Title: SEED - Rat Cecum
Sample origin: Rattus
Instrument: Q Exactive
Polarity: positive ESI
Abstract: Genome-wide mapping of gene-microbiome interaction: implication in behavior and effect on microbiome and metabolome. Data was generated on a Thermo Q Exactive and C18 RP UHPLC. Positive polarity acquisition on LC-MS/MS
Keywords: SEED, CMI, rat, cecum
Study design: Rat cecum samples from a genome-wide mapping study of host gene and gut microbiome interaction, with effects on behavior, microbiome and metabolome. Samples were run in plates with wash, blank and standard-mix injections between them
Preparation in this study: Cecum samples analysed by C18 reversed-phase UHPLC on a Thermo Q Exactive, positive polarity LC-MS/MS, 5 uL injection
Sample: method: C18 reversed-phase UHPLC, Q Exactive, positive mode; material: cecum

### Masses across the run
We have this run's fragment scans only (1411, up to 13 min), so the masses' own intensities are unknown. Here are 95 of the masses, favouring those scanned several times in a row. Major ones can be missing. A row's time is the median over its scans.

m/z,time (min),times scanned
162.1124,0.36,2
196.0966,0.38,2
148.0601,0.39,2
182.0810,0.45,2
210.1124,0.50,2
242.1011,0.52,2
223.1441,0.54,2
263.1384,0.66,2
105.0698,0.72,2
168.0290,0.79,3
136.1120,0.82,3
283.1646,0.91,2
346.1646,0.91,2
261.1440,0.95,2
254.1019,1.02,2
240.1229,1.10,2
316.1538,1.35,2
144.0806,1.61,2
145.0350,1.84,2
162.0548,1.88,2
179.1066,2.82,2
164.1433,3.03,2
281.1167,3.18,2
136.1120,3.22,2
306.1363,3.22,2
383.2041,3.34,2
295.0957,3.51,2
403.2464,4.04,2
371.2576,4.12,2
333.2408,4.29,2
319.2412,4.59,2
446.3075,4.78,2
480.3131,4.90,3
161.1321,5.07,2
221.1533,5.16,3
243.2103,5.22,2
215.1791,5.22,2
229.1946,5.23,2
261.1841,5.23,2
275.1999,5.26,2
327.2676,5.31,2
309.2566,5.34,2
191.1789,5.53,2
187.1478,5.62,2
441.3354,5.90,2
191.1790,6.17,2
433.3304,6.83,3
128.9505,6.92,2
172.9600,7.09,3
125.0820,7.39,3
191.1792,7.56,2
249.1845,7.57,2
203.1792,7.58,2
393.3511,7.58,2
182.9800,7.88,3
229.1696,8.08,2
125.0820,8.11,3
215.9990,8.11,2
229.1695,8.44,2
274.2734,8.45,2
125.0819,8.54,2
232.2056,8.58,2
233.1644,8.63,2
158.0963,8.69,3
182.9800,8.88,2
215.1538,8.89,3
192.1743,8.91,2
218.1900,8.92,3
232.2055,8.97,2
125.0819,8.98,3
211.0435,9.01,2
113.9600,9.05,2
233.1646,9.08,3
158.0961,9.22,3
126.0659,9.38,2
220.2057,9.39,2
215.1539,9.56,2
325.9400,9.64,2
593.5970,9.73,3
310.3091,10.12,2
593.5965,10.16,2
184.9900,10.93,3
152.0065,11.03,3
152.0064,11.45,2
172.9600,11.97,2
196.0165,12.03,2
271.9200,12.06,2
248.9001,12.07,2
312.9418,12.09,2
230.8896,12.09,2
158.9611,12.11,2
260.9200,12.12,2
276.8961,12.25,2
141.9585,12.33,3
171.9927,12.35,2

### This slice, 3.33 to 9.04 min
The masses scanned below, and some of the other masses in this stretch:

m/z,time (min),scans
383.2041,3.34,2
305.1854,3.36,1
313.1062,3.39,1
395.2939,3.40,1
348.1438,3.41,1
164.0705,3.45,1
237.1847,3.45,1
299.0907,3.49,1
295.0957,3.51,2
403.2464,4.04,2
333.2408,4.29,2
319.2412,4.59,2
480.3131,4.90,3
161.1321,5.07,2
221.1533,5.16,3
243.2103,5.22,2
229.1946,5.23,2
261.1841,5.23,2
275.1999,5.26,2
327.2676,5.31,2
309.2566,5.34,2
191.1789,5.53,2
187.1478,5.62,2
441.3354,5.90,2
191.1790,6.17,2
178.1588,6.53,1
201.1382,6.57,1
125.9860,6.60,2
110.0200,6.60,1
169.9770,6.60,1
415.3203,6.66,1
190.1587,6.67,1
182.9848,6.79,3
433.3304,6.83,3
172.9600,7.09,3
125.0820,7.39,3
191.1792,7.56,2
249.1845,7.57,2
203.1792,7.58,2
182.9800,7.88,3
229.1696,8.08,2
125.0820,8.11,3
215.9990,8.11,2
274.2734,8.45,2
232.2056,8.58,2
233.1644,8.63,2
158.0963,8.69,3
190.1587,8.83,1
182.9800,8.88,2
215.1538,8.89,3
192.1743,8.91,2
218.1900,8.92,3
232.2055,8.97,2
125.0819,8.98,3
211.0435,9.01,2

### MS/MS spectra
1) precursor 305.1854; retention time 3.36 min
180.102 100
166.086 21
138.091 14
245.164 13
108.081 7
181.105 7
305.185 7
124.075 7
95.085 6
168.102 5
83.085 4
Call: Ion formula C17H25N2O3+; adduct and structure open. (p = 0.98).
Fragment ions:
- 83.085: C6H11+
- 95.085: C7H11+
- 108.081: C7H10N+
- 124.075: C7H10NO+
- 138.091: C8H12NO+
- 166.086: C9H12NO2+
- 168.102: C9H14NO2+
- 180.102: C10H14NO2+
- 245.164: C15H21N2O+
- 305.185: precursor

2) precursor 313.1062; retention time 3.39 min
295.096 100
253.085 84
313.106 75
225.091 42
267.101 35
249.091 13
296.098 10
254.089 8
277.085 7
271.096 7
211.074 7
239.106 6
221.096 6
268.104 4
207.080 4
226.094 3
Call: Ion formula C18H17O5+; adduct and structure open. (p = 1.00).
Fragment ions:
- 211.074: C14H11O2+
- 221.096: C16H13O+
- 225.091: C15H13O2+
- 239.106: C16H15O2+
- 249.091: C17H13O2+
- 253.085: C16H13O3+
- 267.101: C17H15O3+
- 271.096: C16H15O4+
- 277.085: C18H13O3+
- 295.096: C18H15O4+
- 313.106: precursor

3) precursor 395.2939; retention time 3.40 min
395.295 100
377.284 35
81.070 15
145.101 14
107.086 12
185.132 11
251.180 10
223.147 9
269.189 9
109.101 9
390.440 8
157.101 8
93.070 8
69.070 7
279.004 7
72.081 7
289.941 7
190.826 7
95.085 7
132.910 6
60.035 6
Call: Ion formula C27H39O2+; adduct and structure open. (p = 0.99). Class: Steroids and steroid derivatives.
Fragment ions:
- 69.070: C5H9+
- 81.070: C6H9+
- 93.070: C7H9+
- 95.085: C7H11+
- 107.086: C8H11+
- 109.101: C8H13+
- 145.101: C11H13+
- 157.101: C12H13+
- 185.132: C14H17+
- 223.147: C17H19+
- 251.180: C19H23+
- 269.189: C19H25O+
- 377.284: C27H37O+
- 395.295: precursor

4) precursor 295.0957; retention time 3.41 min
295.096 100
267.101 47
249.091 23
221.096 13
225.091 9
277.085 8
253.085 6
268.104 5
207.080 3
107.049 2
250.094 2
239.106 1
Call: Ion formula C18H15O4+; adduct and structure open. (p = 1.00).
Fragment ions:
- 107.049: C7H7O+
- 207.080: C15H11O+
- 221.096: C16H13O+
- 225.091: C15H13O2+
- 249.091: C17H13O2+
- 253.085: C16H13O3+
- 267.101: C17H15O3+
- 277.085: C18H13O3+
- 295.096: precursor

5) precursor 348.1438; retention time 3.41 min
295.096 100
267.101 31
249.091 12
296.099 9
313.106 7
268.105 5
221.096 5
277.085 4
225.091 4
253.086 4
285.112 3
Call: Ion formula C18H22NO6+; adduct and structure open. (p = 0.99).
Fragment ions:
- 221.096: C16H13O+
- 249.091: C17H13O2+
- 267.101: C17H15O3+
- 277.085: C18H13O3+
- 295.096: C18H15O4+
- 313.106: C18H17O5+

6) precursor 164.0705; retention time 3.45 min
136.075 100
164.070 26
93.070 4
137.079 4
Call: Ion formula C9H10NO2+; adduct and structure open. (p = 0.99).
Fragment ions:
- 136.075: C8H10NO+
- 164.070: precursor

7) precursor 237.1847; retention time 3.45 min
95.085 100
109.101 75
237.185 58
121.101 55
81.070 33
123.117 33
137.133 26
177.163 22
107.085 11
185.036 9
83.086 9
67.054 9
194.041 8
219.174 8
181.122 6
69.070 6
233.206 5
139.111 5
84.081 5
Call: Ion formula C15H25O2+; adduct and structure open. (p = 1.00).
Fragment ions:
- 67.054: C5H7+
- 69.070: C5H9+
- 81.070: C6H9+
- 83.086: C6H11+
- 95.085: C7H11+
- 107.085: C8H11+
- 109.101: C8H13+
- 121.101: C9H13+
- 123.117: C9H15+
- 137.133: C10H17+
- 139.111: C9H15O+
- 177.163: C13H21+
- 181.122: C11H17O2+
- 219.174: C15H23O+
- 237.185: precursor

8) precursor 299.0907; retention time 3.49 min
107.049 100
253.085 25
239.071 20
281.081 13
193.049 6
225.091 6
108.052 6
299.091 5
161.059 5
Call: Ion formula C17H15O5+; adduct and structure open. (p = 1.00).
Fragment ions:
- 107.049: C7H7O+
- 161.059: C10H9O2+
- 193.049: C10H9O4+
- 225.091: C15H13O2+
- 239.071: C15H11O3+
- 253.085: C16H13O3+
- 281.081: C17H13O4+
- 299.091: precursor

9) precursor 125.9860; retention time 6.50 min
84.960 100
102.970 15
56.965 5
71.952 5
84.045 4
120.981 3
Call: Reads as calcium adduct ion (CaC3H4NO2+). (p = 0.65)

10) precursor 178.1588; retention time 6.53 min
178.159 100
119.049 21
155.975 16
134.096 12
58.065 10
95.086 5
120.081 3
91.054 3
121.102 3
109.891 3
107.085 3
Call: Best ion formula, uncertain: C12H20N+.

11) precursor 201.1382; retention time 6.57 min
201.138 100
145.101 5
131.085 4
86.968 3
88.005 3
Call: Likely tetrahydrozoline, c1ccc2c(c1)CCCC2C1=NCCN1 (C13H16N2, [M+H]+). (p = 0.71).
Fragment ions:
- 131.085: C10H11+ (piece *C1CCCc2ccccc21)
- 145.101: C11H13+
- 201.138: precursor
Possible structures for C13H16N2 [M+H]+ (probability):
- tetrahydrozoline, c1ccc2c(c1)CCCC2C1=NCCN1 (0.71)
- c1cc2c(c(C3=NCCN3)c1)CCCC2 (0.08)
- Cc1ccc2c(c1)CCC1(CN=CN1)C2 (0.04)
- none of these (0.17)

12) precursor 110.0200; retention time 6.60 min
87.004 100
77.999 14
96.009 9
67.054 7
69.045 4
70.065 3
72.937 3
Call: Reads as inorganic or metal-containing ion. This scan alone may not settle the call. (p = 0.90)

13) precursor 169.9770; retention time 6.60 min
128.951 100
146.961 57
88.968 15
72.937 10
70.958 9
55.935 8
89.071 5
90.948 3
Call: Reads as inorganic or metal-containing ion. (p = 0.80)

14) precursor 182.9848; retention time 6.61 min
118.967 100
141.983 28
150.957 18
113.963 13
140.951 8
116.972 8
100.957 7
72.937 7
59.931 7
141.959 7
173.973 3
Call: Reads as inorganic or metal-containing ion. (p = 0.80)

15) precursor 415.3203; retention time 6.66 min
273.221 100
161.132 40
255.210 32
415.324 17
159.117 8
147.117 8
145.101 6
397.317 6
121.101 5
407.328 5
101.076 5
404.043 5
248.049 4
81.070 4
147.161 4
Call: C27H43O3+; most likely C27H42O3 as [M+H]+. No structure assigned. (p = 0.76).
Fragment ions:
- 81.070: C6H9+
- 121.101: C9H13+
- 145.101: C11H13+
- 147.117: C11H15+
- 159.117: C12H15+
- 161.132: C12H17+
- 255.210: C19H27+
- 273.221: C19H29O+
- 415.324: precursor
Possible structures for C27H42O3 [M+H]+ (probability):
- CC1COC23OC4CC5C6CCC7CC(O)CCC7(C)C6CCC5(C)C4C2(C)C3C1 (0.08)
- CC1C=CC2(OC1)OC1CC3C4CCC5CC(O)CCC5(C)C4CCC3(C)C1C2C (in silico) (0.07)
- none of these (0.85)

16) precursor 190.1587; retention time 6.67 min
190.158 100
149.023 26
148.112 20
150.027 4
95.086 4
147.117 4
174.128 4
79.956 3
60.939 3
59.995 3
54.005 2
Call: Best ion formula, uncertain: C13H20N+.

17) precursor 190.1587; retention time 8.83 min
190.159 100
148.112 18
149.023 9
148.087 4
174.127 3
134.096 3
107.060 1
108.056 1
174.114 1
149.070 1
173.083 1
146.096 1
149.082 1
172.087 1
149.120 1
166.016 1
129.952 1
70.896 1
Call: Ion formula C13H20N+; adduct and structure open. (p = 1.00).
Fragment ions:
- 134.096: C9H12N+
- 146.096: C10H12N+
- 148.112: C10H14N+
- 174.127: C12H16N+
- 190.159: precursor

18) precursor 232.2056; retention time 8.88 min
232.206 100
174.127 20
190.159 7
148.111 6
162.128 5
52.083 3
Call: C16H26N+; most likely C16H25N as [M+H]+. No structure assigned. (p = 0.82).
Fragment ions:
- 148.111: C10H14N+
- 162.128: C11H16N+
- 174.127: C12H16N+
- 190.159: C13H20N+
- 232.206: precursor

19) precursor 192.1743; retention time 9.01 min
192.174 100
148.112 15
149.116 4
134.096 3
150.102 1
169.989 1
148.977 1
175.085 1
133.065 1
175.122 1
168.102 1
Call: Ion formula C13H22N+; adduct and structure open. (p = 1.00).
Fragment ions:
- 134.096: C9H12N+
- 148.112: C10H14N+
- 192.174: precursor

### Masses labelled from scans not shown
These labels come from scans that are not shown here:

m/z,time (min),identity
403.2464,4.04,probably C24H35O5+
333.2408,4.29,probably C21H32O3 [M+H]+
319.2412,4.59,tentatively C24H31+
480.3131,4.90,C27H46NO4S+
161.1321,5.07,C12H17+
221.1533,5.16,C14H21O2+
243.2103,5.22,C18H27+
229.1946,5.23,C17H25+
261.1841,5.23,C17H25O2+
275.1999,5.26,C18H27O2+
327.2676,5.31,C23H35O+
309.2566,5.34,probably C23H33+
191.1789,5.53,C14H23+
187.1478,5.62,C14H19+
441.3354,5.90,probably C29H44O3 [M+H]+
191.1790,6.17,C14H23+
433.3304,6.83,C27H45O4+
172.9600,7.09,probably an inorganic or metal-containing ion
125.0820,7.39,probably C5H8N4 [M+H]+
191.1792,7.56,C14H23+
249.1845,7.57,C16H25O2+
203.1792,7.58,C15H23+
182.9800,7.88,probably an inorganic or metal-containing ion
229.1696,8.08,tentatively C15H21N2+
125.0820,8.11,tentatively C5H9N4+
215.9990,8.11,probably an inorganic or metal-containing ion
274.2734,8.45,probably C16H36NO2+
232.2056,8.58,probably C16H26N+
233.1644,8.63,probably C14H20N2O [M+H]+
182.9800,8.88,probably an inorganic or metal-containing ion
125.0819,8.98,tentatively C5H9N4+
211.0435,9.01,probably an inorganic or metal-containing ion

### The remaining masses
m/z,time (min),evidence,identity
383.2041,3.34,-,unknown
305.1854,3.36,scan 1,C17H25N2O3+
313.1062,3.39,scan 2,C18H17O5+
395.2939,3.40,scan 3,C27H39O2+
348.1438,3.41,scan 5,C18H22NO6+
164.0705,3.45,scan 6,C9H10NO2+
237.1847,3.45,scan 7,C15H25O2+
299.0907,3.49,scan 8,C17H15O5+
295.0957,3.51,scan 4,C18H15O4+
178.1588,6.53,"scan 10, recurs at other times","tentatively C12H20N+ (perhaps background, or a peak's tail)"
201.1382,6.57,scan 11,"likely tetrahydrozoline, C13H16N2 [M+H]+"
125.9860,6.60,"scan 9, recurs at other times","probably a calcium adduct ion (perhaps background, or a peak's tail)"
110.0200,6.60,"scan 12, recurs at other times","probably an inorganic or metal-containing ion (perhaps background, or a peak's tail)"
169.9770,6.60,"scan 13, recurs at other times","probably an inorganic or metal-containing ion (perhaps background, or a peak's tail)"
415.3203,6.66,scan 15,probably C27H42O3 [M+H]+
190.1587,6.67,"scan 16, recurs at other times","tentatively C13H20N+ (perhaps background, or a peak's tail)"
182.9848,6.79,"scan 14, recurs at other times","probably an inorganic or metal-containing ion (perhaps background, or a peak's tail)"
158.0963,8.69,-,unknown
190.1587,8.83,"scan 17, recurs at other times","C13H20N+ (perhaps background, or a peak's tail)"
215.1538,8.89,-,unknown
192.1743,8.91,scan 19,C13H22N+
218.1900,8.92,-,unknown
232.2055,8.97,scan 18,probably C16H25N [M+H]+